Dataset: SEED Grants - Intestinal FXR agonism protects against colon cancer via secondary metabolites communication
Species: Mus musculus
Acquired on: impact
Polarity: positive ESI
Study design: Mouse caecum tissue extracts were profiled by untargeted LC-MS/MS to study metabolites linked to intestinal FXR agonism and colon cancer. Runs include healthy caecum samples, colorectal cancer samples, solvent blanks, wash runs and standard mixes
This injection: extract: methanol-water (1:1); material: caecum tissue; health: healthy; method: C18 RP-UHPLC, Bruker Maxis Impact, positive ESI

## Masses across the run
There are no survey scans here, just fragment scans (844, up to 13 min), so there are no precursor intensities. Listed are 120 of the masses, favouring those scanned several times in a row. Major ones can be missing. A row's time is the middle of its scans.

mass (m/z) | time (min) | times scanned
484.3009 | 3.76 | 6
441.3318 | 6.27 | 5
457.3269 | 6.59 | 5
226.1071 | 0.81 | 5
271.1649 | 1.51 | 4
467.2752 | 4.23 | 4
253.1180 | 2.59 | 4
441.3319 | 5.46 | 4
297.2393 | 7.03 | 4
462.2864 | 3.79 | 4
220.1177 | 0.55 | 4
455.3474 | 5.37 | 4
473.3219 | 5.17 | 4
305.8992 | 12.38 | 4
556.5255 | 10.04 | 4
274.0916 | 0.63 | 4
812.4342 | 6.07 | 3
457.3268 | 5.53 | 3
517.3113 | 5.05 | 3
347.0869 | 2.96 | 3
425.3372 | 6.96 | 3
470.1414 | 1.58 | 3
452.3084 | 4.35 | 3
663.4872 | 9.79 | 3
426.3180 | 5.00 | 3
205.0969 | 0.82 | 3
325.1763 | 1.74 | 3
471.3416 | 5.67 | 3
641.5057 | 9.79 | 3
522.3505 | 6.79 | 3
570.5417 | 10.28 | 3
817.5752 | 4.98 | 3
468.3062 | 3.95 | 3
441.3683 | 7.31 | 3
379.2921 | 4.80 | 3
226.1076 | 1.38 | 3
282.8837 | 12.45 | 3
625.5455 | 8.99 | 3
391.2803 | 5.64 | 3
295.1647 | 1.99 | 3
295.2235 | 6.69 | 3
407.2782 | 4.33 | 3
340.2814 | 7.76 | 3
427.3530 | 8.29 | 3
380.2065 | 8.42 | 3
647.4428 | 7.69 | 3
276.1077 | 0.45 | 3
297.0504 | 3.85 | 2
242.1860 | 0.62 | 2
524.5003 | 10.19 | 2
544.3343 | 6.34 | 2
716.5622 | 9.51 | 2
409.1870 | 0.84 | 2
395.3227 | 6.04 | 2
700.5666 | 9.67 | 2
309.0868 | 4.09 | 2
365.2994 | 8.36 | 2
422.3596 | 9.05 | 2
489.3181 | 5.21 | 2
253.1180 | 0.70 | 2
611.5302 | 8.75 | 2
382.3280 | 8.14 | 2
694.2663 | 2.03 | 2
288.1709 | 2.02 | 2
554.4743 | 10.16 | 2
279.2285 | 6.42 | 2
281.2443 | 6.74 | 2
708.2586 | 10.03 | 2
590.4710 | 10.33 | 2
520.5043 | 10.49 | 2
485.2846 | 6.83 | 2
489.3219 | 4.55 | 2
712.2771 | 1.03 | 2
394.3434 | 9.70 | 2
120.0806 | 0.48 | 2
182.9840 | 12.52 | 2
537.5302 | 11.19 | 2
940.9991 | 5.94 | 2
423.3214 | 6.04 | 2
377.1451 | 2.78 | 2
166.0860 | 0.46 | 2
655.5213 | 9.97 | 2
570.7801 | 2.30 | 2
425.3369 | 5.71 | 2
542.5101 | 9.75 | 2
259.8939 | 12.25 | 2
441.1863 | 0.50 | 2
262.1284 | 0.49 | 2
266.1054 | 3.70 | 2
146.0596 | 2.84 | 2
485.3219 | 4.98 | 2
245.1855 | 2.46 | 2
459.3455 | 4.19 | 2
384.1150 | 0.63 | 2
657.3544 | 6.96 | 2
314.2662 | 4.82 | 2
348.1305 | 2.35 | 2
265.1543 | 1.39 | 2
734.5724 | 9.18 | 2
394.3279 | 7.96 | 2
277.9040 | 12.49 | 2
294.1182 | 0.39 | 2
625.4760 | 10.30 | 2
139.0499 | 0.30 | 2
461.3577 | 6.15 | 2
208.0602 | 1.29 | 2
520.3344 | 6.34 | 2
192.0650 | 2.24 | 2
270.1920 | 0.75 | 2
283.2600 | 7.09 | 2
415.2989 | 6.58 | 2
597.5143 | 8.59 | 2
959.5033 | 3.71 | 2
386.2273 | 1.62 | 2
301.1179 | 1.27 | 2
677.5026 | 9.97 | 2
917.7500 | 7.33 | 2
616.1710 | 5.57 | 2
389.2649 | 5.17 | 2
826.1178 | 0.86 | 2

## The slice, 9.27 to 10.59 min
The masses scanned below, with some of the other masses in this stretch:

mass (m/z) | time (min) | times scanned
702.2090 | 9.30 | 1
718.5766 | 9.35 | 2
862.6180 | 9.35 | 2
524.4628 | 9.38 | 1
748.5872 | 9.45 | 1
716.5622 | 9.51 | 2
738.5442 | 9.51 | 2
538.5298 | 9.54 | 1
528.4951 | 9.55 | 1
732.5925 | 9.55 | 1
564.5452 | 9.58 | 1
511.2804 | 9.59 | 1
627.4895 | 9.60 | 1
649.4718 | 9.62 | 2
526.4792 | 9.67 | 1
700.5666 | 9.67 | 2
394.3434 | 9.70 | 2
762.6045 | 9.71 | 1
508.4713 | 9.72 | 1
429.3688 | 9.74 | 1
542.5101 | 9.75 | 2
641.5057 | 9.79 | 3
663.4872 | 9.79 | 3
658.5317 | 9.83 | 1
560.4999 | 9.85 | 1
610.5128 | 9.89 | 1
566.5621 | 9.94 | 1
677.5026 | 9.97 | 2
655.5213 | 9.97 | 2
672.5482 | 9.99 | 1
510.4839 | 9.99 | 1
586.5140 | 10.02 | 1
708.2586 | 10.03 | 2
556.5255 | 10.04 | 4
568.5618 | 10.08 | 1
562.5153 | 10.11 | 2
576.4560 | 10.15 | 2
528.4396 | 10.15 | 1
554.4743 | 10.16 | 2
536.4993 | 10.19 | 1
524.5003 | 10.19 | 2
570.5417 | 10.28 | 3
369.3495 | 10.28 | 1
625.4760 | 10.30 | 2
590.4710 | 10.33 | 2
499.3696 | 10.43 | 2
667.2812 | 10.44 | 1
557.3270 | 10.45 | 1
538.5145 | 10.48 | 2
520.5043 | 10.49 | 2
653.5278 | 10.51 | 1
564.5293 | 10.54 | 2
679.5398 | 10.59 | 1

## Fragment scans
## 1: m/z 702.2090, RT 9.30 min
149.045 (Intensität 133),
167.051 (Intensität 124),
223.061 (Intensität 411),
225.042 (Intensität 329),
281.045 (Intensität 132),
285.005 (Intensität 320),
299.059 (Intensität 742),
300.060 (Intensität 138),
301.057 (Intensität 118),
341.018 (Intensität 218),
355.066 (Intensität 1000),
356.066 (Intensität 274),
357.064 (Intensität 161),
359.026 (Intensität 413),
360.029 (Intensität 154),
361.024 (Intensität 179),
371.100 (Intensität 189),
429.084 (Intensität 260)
Likely siloxane background ion.

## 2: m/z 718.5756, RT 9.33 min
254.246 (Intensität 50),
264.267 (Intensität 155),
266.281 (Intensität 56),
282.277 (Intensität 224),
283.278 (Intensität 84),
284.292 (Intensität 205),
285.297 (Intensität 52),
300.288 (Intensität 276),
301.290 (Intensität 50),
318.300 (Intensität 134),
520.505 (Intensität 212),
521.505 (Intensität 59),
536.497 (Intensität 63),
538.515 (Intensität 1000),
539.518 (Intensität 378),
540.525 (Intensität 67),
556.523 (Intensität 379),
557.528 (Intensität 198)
C40H80NO9+; most likely C40H79NO9 as [M+H]+. No structure assigned. Class: Fatty Acyls.
Assigned peaks: 254.246 C16H32NO+ | 264.267 C18H34N+ | 266.281 C18H36N+ | 282.277 C18H36NO+ | 284.292 C18H38NO+ | 300.288 C18H38NO2+ | 318.300 C18H40NO3+ | 520.505 C34H66NO2+ | 521.505 C38H65+ | 536.497 C34H66NO3+ | 538.515 C34H68NO3+ | 556.523 C34H70NO4+ | 557.528 C38H69O2+

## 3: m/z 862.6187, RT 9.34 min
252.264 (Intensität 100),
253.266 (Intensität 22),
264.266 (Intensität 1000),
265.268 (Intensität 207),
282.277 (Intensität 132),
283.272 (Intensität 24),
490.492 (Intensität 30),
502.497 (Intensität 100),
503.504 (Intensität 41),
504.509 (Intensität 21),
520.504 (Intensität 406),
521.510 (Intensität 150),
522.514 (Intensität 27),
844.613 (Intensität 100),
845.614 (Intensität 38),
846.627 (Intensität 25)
Lipid Hex2Cer 18:1;O2/16:0 (C46H87NO13, [M+H]+), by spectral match. Belongs to dihexosylceramide.
Assigned peaks: 264.266 C18H34N+ | 282.277 C18H36NO+ | 502.497 C34H64NO+ | 844.613 C46H86NO12+ loss of H2O

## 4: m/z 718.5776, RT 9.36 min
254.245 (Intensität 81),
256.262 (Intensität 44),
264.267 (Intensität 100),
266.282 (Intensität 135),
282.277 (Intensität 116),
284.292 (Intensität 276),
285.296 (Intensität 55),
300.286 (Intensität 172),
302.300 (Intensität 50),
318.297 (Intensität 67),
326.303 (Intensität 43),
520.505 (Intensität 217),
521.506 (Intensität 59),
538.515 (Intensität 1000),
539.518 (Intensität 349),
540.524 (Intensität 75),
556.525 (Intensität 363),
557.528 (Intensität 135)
Probably HexCer 34:0;O3, C40H79NO9, as [M+H]+.
Assigned peaks: 254.245 C16H32NO+ | 256.262 C16H34NO+ | 264.267 C18H34N+ | 266.282 C18H36N+ | 282.277 C18H36NO+ | 284.292 C18H38NO+ | 300.286 C18H38NO2+ | 318.297 C18H40NO3+ | 326.303 C20H40NO2+ | 520.505 C34H66NO2+ | 538.515 C34H68NO3+ | 556.525 C34H70NO4+

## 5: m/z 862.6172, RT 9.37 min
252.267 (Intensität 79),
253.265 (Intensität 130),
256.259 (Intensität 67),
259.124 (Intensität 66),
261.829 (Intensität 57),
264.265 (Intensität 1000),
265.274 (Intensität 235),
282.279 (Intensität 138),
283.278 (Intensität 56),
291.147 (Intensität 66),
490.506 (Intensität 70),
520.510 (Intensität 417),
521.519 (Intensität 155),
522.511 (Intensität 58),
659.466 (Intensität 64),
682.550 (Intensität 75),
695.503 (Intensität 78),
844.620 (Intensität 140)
[M+H]+ of C46H87NO13. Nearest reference: Hex2Cer 18:1;O2/16:0; the fit is partial. Compound class: dihexosylceramide.
Assigned peaks: 252.267 C17H34N+ | 256.259 C16H34NO+ | 264.265 C18H34N+ | 282.279 C18H36NO+ | 520.510 C34H66NO2+ | 844.620 C46H86NO12+ loss of H2O

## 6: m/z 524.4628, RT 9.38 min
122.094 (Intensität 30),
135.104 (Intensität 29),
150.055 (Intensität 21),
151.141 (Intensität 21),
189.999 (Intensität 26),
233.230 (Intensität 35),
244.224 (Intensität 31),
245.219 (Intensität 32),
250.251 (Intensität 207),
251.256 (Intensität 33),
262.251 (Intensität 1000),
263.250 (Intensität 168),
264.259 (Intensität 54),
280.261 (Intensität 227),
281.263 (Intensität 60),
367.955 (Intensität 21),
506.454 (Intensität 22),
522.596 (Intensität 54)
Tentatively the lipid Cer 32:2;O3 (C32H61NO4, [M+H]+).
Assigned peaks: 250.251 C17H32N+ | 262.251 C18H32N+ | 280.261 C18H34NO+

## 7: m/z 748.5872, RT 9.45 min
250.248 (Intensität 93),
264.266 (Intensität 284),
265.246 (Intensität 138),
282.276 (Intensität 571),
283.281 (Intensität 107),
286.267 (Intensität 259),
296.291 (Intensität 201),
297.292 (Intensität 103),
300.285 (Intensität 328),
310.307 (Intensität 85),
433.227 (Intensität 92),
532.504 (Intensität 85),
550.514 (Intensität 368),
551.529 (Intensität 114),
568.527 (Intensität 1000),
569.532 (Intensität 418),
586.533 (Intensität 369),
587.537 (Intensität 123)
C41H82NO10+; most likely C41H81NO10 as [M+H]+. No structure assigned.
Assigned peaks: 264.266 C18H34N+ | 282.276 C18H36NO+ | 296.291 C19H38NO+ | 300.285 C18H38NO2+ | 310.307 C20H40NO+ | 550.514 C35H68NO3+ | 568.527 C35H70NO4+ | 586.533 C35H72NO5+

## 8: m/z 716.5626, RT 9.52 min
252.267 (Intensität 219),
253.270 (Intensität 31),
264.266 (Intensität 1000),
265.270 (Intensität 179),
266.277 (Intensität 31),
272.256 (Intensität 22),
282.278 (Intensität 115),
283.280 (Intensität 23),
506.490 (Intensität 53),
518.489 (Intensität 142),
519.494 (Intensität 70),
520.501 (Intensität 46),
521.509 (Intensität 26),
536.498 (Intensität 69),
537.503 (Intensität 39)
Probably HexCer 34:1;O3, C40H77NO9, as [M+H]+.
Assigned peaks: 252.267 C17H34N+ | 264.266 C18H34N+ | 282.278 C18H36NO+ | 506.490 C33H64NO2+ | 518.489 C34H64NO2+ | 520.501 C34H66NO2+ | 536.498 C34H66NO3+

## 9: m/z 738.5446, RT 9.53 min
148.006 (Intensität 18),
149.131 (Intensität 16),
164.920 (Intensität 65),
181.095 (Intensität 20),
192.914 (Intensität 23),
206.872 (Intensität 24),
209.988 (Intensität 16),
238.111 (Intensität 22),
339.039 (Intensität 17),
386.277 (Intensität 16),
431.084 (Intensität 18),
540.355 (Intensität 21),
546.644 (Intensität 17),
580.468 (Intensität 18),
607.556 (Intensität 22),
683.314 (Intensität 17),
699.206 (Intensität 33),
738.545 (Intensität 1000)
Elutes with scan 8, and the two masses fit one molecule, C40H77NO9, as [M+H]+ there and [M+Na]+ here. Going by this scan only: Best ion formula, uncertain: C42H77NO7P+. This scan alone may not settle the call.

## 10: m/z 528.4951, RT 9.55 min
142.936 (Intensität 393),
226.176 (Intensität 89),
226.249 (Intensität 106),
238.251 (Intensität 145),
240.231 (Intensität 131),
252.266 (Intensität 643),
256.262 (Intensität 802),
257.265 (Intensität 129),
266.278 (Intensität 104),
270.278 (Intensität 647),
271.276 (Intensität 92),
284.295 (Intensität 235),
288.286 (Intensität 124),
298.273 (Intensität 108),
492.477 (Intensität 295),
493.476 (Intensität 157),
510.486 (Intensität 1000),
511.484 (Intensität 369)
C32H66NO4+; most likely C32H65NO4 as [M+H]+. No structure assigned. Class: Sphingolipids.
Assigned peaks: 238.251 C16H32N+ | 240.231 C15H30NO+ | 252.266 C17H34N+ | 256.262 C16H34NO+ | 270.278 C17H36NO+ | 284.295 C18H38NO+ | 288.286 C17H38NO2+ | 298.273 C18H36NO2+ | 492.477 C32H62NO2+ loss of 2 H2O | 510.486 C32H64NO3+ loss of H2O

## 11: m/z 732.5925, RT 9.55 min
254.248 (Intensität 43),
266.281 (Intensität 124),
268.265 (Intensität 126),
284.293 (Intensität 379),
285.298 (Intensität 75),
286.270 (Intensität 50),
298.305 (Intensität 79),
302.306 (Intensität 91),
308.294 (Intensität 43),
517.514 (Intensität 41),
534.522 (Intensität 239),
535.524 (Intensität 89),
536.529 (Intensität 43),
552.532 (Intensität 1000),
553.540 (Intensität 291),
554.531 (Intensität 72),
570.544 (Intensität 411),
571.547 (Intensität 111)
C41H82NO9+; most likely C41H81NO9 as [M+H]+. No structure assigned. Class: Sphingolipids.
Assigned peaks: 254.248 C16H32NO+ | 266.281 C18H36N+ | 268.265 C17H34NO+ | 284.293 C18H38NO+ | 286.270 C17H36NO2+ | 302.306 C18H40NO2+ | 308.294 C20H38NO+ | 534.522 C35H68NO2+ | 552.532 C35H70NO3+ | 554.531 C38H68NO+ | 570.544 C35H72NO4+

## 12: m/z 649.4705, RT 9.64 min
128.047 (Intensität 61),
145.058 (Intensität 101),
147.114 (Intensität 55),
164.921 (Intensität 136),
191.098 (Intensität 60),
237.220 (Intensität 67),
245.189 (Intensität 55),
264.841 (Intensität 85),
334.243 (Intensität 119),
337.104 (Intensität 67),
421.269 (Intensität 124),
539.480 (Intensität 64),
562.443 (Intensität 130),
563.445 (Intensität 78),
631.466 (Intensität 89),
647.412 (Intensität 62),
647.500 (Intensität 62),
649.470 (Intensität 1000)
C35H66N2NaO7+; most likely C35H66N2O7 as [M+Na]+. No structure assigned. Class: Carboxylic acids and derivatives. This scan alone may not settle the call.
Chance of each structure for C35H66N2O7 [M+Na]+: 0.07 CCCCCCCCCCCCCCC(=O)OC(CCCCCCC)CCCCCCC(=O)NCC(=O)NC(CO)C(=O)O | 0.06 CC(C)CCCCCCCCCCCC(=O)OC(CCCCCCCCCC(C)C)CC(=O)NCC(=O)NC(CO)C(=O)O (in silico) | 0.05 NAGlySer 14:0/16:0, CCCCCCCCCCCCCC(=O)OC(CCCCCCCC)CCCCCCC(=O)NCC(=O)NC(CO)C(=O)O | 0.04 CC(C)CCCCCCCCCCC(=O)OC(CCCCCCCCCCC(C)C)CC(=O)NCC(=O)NC(CO)C(=O)O (in silico) | 0.78 other
Assigned peaks: 145.058 C3H10N2NaO3+ | 421.269 C21H38N2NaO5+ | 539.480 C32H63N2O4+ | 563.445 C33H59N2O5+ | 631.466 C35H64N2NaO6+ loss of H2O | 649.470 precursor

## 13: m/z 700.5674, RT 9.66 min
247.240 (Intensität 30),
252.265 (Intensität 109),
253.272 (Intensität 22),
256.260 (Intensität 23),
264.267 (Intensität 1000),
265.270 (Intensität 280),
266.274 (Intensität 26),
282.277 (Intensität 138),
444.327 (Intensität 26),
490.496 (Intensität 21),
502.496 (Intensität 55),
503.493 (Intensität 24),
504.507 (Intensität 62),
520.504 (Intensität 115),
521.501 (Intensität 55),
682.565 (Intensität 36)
Lipid: HexCer 18:1;O2/16:0 (C40H77NO8, [M+H]+).
Assigned peaks: 252.265 C17H34N+ | 264.267 C18H34N+ | 282.277 C18H36NO+ | 502.496 C34H64NO+ | 504.507 C34H66NO+ | 520.504 C34H66NO2+ | 521.501 C38H65+

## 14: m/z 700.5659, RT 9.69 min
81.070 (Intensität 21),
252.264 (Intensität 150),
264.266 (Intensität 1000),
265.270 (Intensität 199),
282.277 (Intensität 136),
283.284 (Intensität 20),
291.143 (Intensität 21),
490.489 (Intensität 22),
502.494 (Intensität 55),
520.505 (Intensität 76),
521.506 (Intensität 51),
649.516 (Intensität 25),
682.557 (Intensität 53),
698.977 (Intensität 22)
HexCer 18:1;O2/16:0, C40H77NO8, [M+H]+; hexosylceramide by its class-specific fragments.
Assigned peaks: 264.266 C18H34N+ | 282.277 C18H36NO+ | 502.494 C34H64NO+ | 520.505 C34H66NO2+ | 521.506 C38H65+ | 682.557 C40H76NO7+ loss of H2O

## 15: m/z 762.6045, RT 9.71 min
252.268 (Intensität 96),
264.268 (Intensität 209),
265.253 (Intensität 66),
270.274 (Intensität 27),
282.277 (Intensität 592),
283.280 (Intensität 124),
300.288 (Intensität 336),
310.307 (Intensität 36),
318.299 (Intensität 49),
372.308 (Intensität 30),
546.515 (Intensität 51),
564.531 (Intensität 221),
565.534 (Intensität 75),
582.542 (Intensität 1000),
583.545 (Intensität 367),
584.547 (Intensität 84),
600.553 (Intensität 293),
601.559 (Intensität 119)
C42H84NO10+; most likely C42H83NO10 as [M+H]+. No structure assigned.
Assigned peaks: 252.268 C17H34N+ | 264.268 C18H34N+ | 265.253 C18H33O+ | 282.277 C18H36NO+ | 300.288 C18H38NO2+ | 318.299 C18H40NO3+ | 564.531 C36H70NO3+ | 582.542 C36H72NO4+ | 600.553 C36H74NO5+

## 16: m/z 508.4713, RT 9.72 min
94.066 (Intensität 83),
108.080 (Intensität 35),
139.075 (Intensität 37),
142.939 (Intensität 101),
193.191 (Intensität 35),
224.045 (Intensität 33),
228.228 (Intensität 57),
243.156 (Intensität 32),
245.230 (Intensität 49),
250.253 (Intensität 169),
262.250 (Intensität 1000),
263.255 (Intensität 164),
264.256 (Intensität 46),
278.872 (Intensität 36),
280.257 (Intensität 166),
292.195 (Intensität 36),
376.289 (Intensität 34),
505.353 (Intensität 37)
Best ion formula, uncertain: C32H62NO3+. Another ion of the same compound would help confirm this.
Assigned peaks: 94.066 C6H8N+ | 250.253 C17H32N+ | 262.250 C18H32N+

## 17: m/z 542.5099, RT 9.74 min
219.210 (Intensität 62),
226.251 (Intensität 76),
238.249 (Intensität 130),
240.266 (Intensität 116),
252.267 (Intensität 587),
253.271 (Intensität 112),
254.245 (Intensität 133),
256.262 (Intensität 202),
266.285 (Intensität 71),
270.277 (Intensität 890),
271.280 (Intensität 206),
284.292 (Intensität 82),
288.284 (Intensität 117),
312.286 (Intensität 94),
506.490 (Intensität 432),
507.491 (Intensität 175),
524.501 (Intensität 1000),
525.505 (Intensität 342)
C33H68NO4+; most likely C33H67NO4 as [M+H]+. No structure assigned.
Assigned peaks: 219.210 C16H27+ | 226.251 C15H32N+ | 240.266 C16H34N+ | 252.267 C17H34N+ | 254.245 C16H32NO+ | 256.262 C16H34NO+ | 266.285 C18H36N+ | 270.277 C17H36NO+ | 284.292 C18H38NO+ | 312.286 C19H38NO2+ | 506.490 C33H64NO2+ loss of 2 H2O | 524.501 C33H66NO3+ loss of H2O

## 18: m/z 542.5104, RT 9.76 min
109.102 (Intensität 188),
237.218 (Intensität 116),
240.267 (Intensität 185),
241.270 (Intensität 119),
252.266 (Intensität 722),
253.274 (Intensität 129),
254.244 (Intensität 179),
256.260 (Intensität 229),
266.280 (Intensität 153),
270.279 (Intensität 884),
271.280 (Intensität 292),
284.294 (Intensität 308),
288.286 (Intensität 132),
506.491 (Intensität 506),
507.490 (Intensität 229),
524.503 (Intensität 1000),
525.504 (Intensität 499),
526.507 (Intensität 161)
C33H68NO4+; most likely C33H67NO4 as [M+H]+. No structure assigned. Class: Sphingolipids.
Assigned peaks: 109.102 C8H13+ | 237.218 C16H29O+ | 240.267 C16H34N+ | 252.266 C17H34N+ | 254.244 C16H32NO+ | 256.260 C16H34NO+ | 266.280 C18H36N+ | 270.279 C17H36NO+ | 284.294 C18H38NO+ | 288.286 C17H38NO2+ | 506.491 C33H64NO2+ loss of 2 H2O | 524.503 C33H66NO3+ loss of H2O

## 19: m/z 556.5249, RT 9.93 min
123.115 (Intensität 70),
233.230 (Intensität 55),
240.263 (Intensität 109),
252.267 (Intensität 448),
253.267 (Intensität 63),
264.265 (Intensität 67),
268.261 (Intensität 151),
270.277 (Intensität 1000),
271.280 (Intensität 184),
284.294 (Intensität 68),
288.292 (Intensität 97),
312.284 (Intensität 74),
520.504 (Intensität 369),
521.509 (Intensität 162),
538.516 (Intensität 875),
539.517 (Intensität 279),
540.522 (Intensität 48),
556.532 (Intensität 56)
C34H70NO4+; most likely C34H69NO4 as [M+H]+. No structure assigned. Class: Sphingolipids.
Assigned peaks: 123.115 C9H15+ | 252.267 C17H34N+ | 264.265 C18H34N+ | 268.261 C17H34NO+ | 270.277 C17H36NO+ | 284.294 C18H38NO+ | 520.504 C34H66NO2+ loss of 2 H2O | 538.516 C34H68NO3+ loss of H2O | 556.532 precursor

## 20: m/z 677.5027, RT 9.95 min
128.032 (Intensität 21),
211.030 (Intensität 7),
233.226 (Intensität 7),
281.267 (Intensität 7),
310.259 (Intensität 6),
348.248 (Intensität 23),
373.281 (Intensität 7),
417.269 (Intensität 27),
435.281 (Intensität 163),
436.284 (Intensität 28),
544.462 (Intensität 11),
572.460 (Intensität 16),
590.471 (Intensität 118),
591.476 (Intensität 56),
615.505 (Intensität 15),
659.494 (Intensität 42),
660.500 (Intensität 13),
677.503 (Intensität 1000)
C37H70N2NaO7+; most likely C37H70N2O7 as [M+Na]+. No structure assigned. Class: Carboxylic acids and derivatives.
Chance of each structure for C37H70N2O7 [M+Na]+: 0.48 CC(C)CCCCCCCCCCCC(=O)OC(CCCCCCCCCCCC(C)C)CC(=O)NCC(=O)NC(CO)C(=O)O | 0.07 NAGlySer 15:0/17:0, CCCCCCCCCCCCCCC(=O)OC(CCCCCCCC)CCCCCCCC(=O)NCC(=O)NC(CO)C(=O)O | 0.05 CCCC(C)CCCCCCCCCC(CC(=O)NCC(=O)NC(CO)C(=O)O)OC(=O)CCCCCCCCCCCC(C)C | 0.40 other
Assigned peaks: 233.226 C17H29+ | 373.281 C21H38N2NaO2+ | 417.269 C22H38N2NaO4+ | 435.281 C22H40N2NaO5+ | 544.462 C33H63NNaO3+ | 615.505 C36H68N2NaO4+ loss of CH2O3 | 659.494 C37H68N2NaO6+ loss of H2O | 677.503 precursor

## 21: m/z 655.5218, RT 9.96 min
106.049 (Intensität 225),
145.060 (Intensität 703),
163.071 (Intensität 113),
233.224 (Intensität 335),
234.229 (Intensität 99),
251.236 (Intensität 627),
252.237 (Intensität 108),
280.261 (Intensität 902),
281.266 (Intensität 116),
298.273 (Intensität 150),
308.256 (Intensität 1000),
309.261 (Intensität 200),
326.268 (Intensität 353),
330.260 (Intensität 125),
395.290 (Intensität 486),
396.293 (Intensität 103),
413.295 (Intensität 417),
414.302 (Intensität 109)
Elutes with scan 20, and the two masses fit one molecule, C37H70N2O7, as [M+Na]+ there and [M+H]+ here. The ion is then C37H71N2O7+.
Chance of each structure for C37H70N2O7 [M+H]+: 0.49 CC(C)CCCCCCCCCCCC(=O)OC(CCCCCCCCCCCC(C)C)CC(=O)NCC(=O)NC(CO)C(=O)O | 0.05 NAGlySer 15:0/17:0, CCCCCCCCCCCCCCC(=O)OC(CCCCCCCC)CCCCCCCC(=O)NCC(=O)NC(CO)C(=O)O | 0.46 other
Assigned peaks: 106.049 C3H8NO3+ | 145.060 C5H9N2O3+ | 163.071 C5H11N2O4+ | 251.236 C17H31O+ | 280.261 C18H34NO+ | 298.273 C18H36NO2+ | 308.256 C19H34NO2+ | 326.268 C19H36NO3+ | 330.260 C18H36NO4+ | 395.290 C22H39N2O4+ | 413.295 C22H41N2O5+

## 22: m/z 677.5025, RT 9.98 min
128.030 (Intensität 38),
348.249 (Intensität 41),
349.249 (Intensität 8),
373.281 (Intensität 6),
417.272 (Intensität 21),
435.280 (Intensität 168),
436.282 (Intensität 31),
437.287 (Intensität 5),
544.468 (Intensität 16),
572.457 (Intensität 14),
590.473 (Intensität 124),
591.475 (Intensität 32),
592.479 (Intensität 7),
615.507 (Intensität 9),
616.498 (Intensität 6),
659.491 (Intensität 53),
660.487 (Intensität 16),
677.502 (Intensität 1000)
C37H70N2NaO7+; most likely C37H70N2O7 as [M+Na]+. No structure assigned.
Chance of each structure for C37H70N2O7 [M+Na]+: 0.48 CC(C)CCCCCCCCCCCC(=O)OC(CCCCCCCCCCCC(C)C)CC(=O)NCC(=O)NC(CO)C(=O)O | 0.07 NAGlySer 15:0/17:0, CCCCCCCCCCCCCCC(=O)OC(CCCCCCCC)CCCCCCCC(=O)NCC(=O)NC(CO)C(=O)O | 0.05 CCCC(C)CCCCCCCCCC(CC(=O)NCC(=O)NC(CO)C(=O)O)OC(=O)CCCCCCCCCCCC(C)C | 0.40 other
Assigned peaks: 128.030 C3H7NNaO3+ | 417.272 C22H38N2NaO4+ | 435.280 C22H40N2NaO5+ | 572.457 C34H63NNaO4+ | 615.507 C36H68N2NaO4+ loss of CH2O3 | 659.491 C37H68N2NaO6+ loss of H2O | 677.502 precursor

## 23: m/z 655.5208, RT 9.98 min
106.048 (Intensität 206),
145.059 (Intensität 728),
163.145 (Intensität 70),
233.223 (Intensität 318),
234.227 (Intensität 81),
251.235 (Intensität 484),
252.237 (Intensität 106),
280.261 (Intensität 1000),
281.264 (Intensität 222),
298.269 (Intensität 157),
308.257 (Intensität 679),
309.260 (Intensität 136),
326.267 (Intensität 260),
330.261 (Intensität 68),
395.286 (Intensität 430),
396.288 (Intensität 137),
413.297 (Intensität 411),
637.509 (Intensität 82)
Comes out with scan 20, and the two masses fit one molecule, C37H70N2O7, as [M+Na]+ there and [M+H]+ here. So this ion is probably C37H71N2O7+.
Chance of each structure for C37H70N2O7 [M+H]+: 0.49 CC(C)CCCCCCCCCCCC(=O)OC(CCCCCCCCCCCC(C)C)CC(=O)NCC(=O)NC(CO)C(=O)O | 0.05 NAGlySer 15:0/17:0, CCCCCCCCCCCCCCC(=O)OC(CCCCCCCC)CCCCCCCC(=O)NCC(=O)NC(CO)C(=O)O | 0.46 other
Assigned peaks: 106.048 C3H8NO3+ | 145.059 C5H9N2O3+ | 163.145 C7H19N2O2+ | 251.235 C17H31O+ | 280.261 C18H34NO+ | 308.257 C19H34NO2+ | 326.267 C19H36NO3+ | 330.261 C18H36NO4+ | 395.286 C22H39N2O4+ | 413.297 C22H41N2O5+ | 637.509 C37H69N2O6+ loss of H2O

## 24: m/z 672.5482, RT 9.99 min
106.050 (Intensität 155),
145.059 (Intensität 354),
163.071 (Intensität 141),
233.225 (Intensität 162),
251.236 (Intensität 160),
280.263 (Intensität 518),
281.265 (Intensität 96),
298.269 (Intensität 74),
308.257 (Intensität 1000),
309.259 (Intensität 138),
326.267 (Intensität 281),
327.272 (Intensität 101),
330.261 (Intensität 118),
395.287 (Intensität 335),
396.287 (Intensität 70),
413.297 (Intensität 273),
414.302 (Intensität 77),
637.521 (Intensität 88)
Appears at about the same time as scan 20, and the two masses fit one molecule, C37H70N2O7, as [M+Na]+ there and [M+NH4]+ here. That would make the ion C37H74N3O7+.
Assigned peaks: 106.050 C3H8NO3+ | 145.059 C5H9N2O3+ | 163.071 C5H11N2O4+ | 233.225 C17H29+ | 251.236 C17H31O+ | 280.263 C18H34NO+ | 298.269 C18H36NO2+ | 308.257 C19H34NO2+ | 326.267 C19H36NO3+ | 330.261 C18H36NO4+ | 413.297 C22H41N2O5+

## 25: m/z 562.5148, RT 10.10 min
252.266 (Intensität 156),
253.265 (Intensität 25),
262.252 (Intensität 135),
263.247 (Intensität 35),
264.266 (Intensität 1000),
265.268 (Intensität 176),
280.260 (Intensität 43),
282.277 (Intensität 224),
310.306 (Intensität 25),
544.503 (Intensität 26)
The fragments point to ceramide: Cer 18:1;O2/18:2, C36H67NO3, [M+H]+.
Assigned peaks: 252.266 C17H34N+ | 262.252 C18H32N+ | 264.266 C18H34N+ | 280.260 C18H34NO+ | 282.277 C18H36NO+

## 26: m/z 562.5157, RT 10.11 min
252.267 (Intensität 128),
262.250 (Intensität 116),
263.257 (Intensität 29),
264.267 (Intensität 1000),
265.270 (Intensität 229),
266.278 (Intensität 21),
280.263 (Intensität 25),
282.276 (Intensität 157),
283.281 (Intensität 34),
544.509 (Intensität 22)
Cer 18:1;O2/18:2, C36H67NO3, [M+H]+; ceramide by its class-specific fragments.
Assigned peaks: 252.267 C17H34N+ | 262.250 C18H32N+ | 264.267 C18H34N+ | 282.276 C18H36NO+

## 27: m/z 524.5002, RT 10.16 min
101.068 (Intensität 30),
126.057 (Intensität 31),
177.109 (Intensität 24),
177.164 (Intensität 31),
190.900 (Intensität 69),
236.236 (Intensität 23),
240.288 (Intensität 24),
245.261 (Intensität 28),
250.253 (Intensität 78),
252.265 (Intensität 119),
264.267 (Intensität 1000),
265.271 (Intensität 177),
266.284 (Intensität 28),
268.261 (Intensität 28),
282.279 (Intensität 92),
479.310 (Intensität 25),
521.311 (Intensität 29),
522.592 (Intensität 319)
Level 3: Cer 18:1;O2/15:0 | C33H65NO3 | [M+H]+.
Assigned peaks: 250.253 C17H32N+ | 252.265 C17H34N+ | 264.267 C18H34N+ | 282.279 C18H36NO+

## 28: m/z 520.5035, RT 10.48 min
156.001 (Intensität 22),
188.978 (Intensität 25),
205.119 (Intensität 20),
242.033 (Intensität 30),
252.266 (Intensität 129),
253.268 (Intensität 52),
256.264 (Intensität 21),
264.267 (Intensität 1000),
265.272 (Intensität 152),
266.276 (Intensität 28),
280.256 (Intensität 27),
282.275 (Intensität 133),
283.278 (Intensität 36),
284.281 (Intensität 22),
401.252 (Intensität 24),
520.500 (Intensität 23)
ceramide; Cer 18:1;O2/16:0; C34H67NO3; [M+H-H2O]+. Double-bond positions are not determined.
Assigned peaks: 252.266 C17H34N+ | 264.267 C18H34N+ | 282.275 C18H36NO+

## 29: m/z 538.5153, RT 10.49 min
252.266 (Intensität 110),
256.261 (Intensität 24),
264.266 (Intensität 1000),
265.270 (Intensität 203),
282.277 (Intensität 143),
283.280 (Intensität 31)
Fragments are those of a ceramide. Mass fits Cer 18:1;O2/16:0, C34H67NO3, as [M+H]+.
Assigned peaks: 252.266 C17H34N+ | 264.266 C18H34N+ | 282.277 C18H36NO+

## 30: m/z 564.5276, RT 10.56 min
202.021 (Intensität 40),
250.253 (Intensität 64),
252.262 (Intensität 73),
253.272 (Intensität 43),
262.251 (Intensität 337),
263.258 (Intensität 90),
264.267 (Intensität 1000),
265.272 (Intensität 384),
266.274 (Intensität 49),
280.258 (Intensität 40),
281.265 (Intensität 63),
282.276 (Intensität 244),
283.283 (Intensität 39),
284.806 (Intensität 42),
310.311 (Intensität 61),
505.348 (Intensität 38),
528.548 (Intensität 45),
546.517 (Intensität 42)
C36H70NO3+; most likely C36H69NO3 as [M+H]+. No structure assigned. Class: Sphingolipids.
Assigned peaks: 250.253 C17H32N+ | 262.251 C18H32N+ | 264.267 C18H34N+ | 282.276 C18H36NO+ | 310.311 C20H40NO+ | 546.517 C36H68NO2+ loss of H2O

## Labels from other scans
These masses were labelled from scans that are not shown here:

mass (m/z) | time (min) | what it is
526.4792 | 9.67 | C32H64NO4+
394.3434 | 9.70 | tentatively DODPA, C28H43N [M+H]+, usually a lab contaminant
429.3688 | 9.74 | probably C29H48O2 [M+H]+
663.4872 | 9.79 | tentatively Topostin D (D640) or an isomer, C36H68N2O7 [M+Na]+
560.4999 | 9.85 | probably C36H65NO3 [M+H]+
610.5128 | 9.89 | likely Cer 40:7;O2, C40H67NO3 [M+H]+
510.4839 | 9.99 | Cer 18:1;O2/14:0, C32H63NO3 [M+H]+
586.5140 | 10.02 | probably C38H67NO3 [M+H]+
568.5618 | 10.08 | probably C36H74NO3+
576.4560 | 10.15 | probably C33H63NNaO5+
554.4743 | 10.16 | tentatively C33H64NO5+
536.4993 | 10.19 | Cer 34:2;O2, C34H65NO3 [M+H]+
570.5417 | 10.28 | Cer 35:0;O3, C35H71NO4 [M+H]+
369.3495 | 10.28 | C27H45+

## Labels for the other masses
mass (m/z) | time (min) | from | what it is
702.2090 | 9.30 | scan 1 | probably a siloxane background ion
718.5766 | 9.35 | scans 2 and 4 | likely HexCer 34:0;O3, C40H79NO9 [M+H]+
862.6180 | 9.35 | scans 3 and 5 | putatively Hex2Cer 18:1;O2/16:0, C46H87NO13 [M+H]+
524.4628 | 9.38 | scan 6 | tentatively Cer 32:2;O3, C32H61NO4 [M+H]+
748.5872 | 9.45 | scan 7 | probably C41H81NO10 [M+H]+
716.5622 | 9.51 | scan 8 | likely HexCer 34:1;O3, C40H77NO9 [M+H]+
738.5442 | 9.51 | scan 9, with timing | tentatively C42H77NO7P+, though it may just be [M+Na]+ of the molecule that gives 716.5622 (likely HexCer 34:1;O3)
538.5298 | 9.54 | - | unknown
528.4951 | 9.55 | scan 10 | probably C32H65NO4 [M+H]+
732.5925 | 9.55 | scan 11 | probably C41H81NO9 [M+H]+
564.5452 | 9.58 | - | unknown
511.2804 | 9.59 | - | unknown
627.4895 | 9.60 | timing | probably [M+H]+ of the molecule that gives 649.4718 (C35H66N2O7)
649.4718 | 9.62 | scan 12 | probably C35H66N2O7 [M+Na]+
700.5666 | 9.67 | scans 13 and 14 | HexCer 18:1;O2/16:0, C40H77NO8 [M+H]+
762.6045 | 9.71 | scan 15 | probably C42H83NO10 [M+H]+
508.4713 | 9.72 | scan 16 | tentatively C32H62NO3+
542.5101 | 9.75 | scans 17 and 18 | probably C33H67NO4 [M+H]+
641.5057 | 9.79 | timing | probably [M+H]+ of the molecule that gives 663.4872 (tentatively Topostin D (D640) or an isomer)
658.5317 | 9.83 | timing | probably [M+NH4]+ of the molecule that gives 663.4872 (tentatively Topostin D (D640) or an isomer)
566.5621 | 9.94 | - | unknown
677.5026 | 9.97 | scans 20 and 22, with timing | probably [M+Na]+ of the molecule that gives 655.5213 (C37H70N2O7)
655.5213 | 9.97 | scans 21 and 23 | probably C37H70N2O7 [M+H]+
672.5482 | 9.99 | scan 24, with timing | probably [M+NH4]+ of the molecule that gives 655.5213 (C37H70N2O7)
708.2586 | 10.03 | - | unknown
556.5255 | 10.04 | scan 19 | probably C34H69NO4 [M+H]+
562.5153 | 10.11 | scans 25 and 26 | Cer 18:1;O2/18:2, C36H67NO3 [M+H]+
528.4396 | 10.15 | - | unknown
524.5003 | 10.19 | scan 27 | Cer 18:1;O2/15:0, C33H65NO3 [M+H]+
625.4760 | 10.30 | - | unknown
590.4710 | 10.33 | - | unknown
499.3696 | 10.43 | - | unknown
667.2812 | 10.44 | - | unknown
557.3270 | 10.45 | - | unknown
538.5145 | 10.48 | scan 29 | Cer 18:1;O2/16:0, C34H67NO3 [M+H]+
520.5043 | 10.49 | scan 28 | Cer 18:1;O2/16:0, C34H67NO3 [M+H-H2O]+
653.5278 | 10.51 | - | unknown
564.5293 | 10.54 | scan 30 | probably C36H69NO3 [M+H]+
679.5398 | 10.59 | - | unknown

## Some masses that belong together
- At 9.62 min, 2 masses probably come from one molecule, C35H66N2O7: 649.4718 [M+Na]+ and 627.4895 [M+H]+.
- At 9.79 min, 3 masses probably come from one molecule, tentatively Topostin D (D640) or an isomer (C36H68N2O7): 663.4872 [M+Na]+, 641.5057 [M+H]+ and 658.5317 [M+NH4]+.
- At 9.97 min, 3 masses probably come from one molecule, C37H70N2O7: 655.5213 [M+H]+, 677.5026 [M+Na]+ and 672.5482 [M+NH4]+.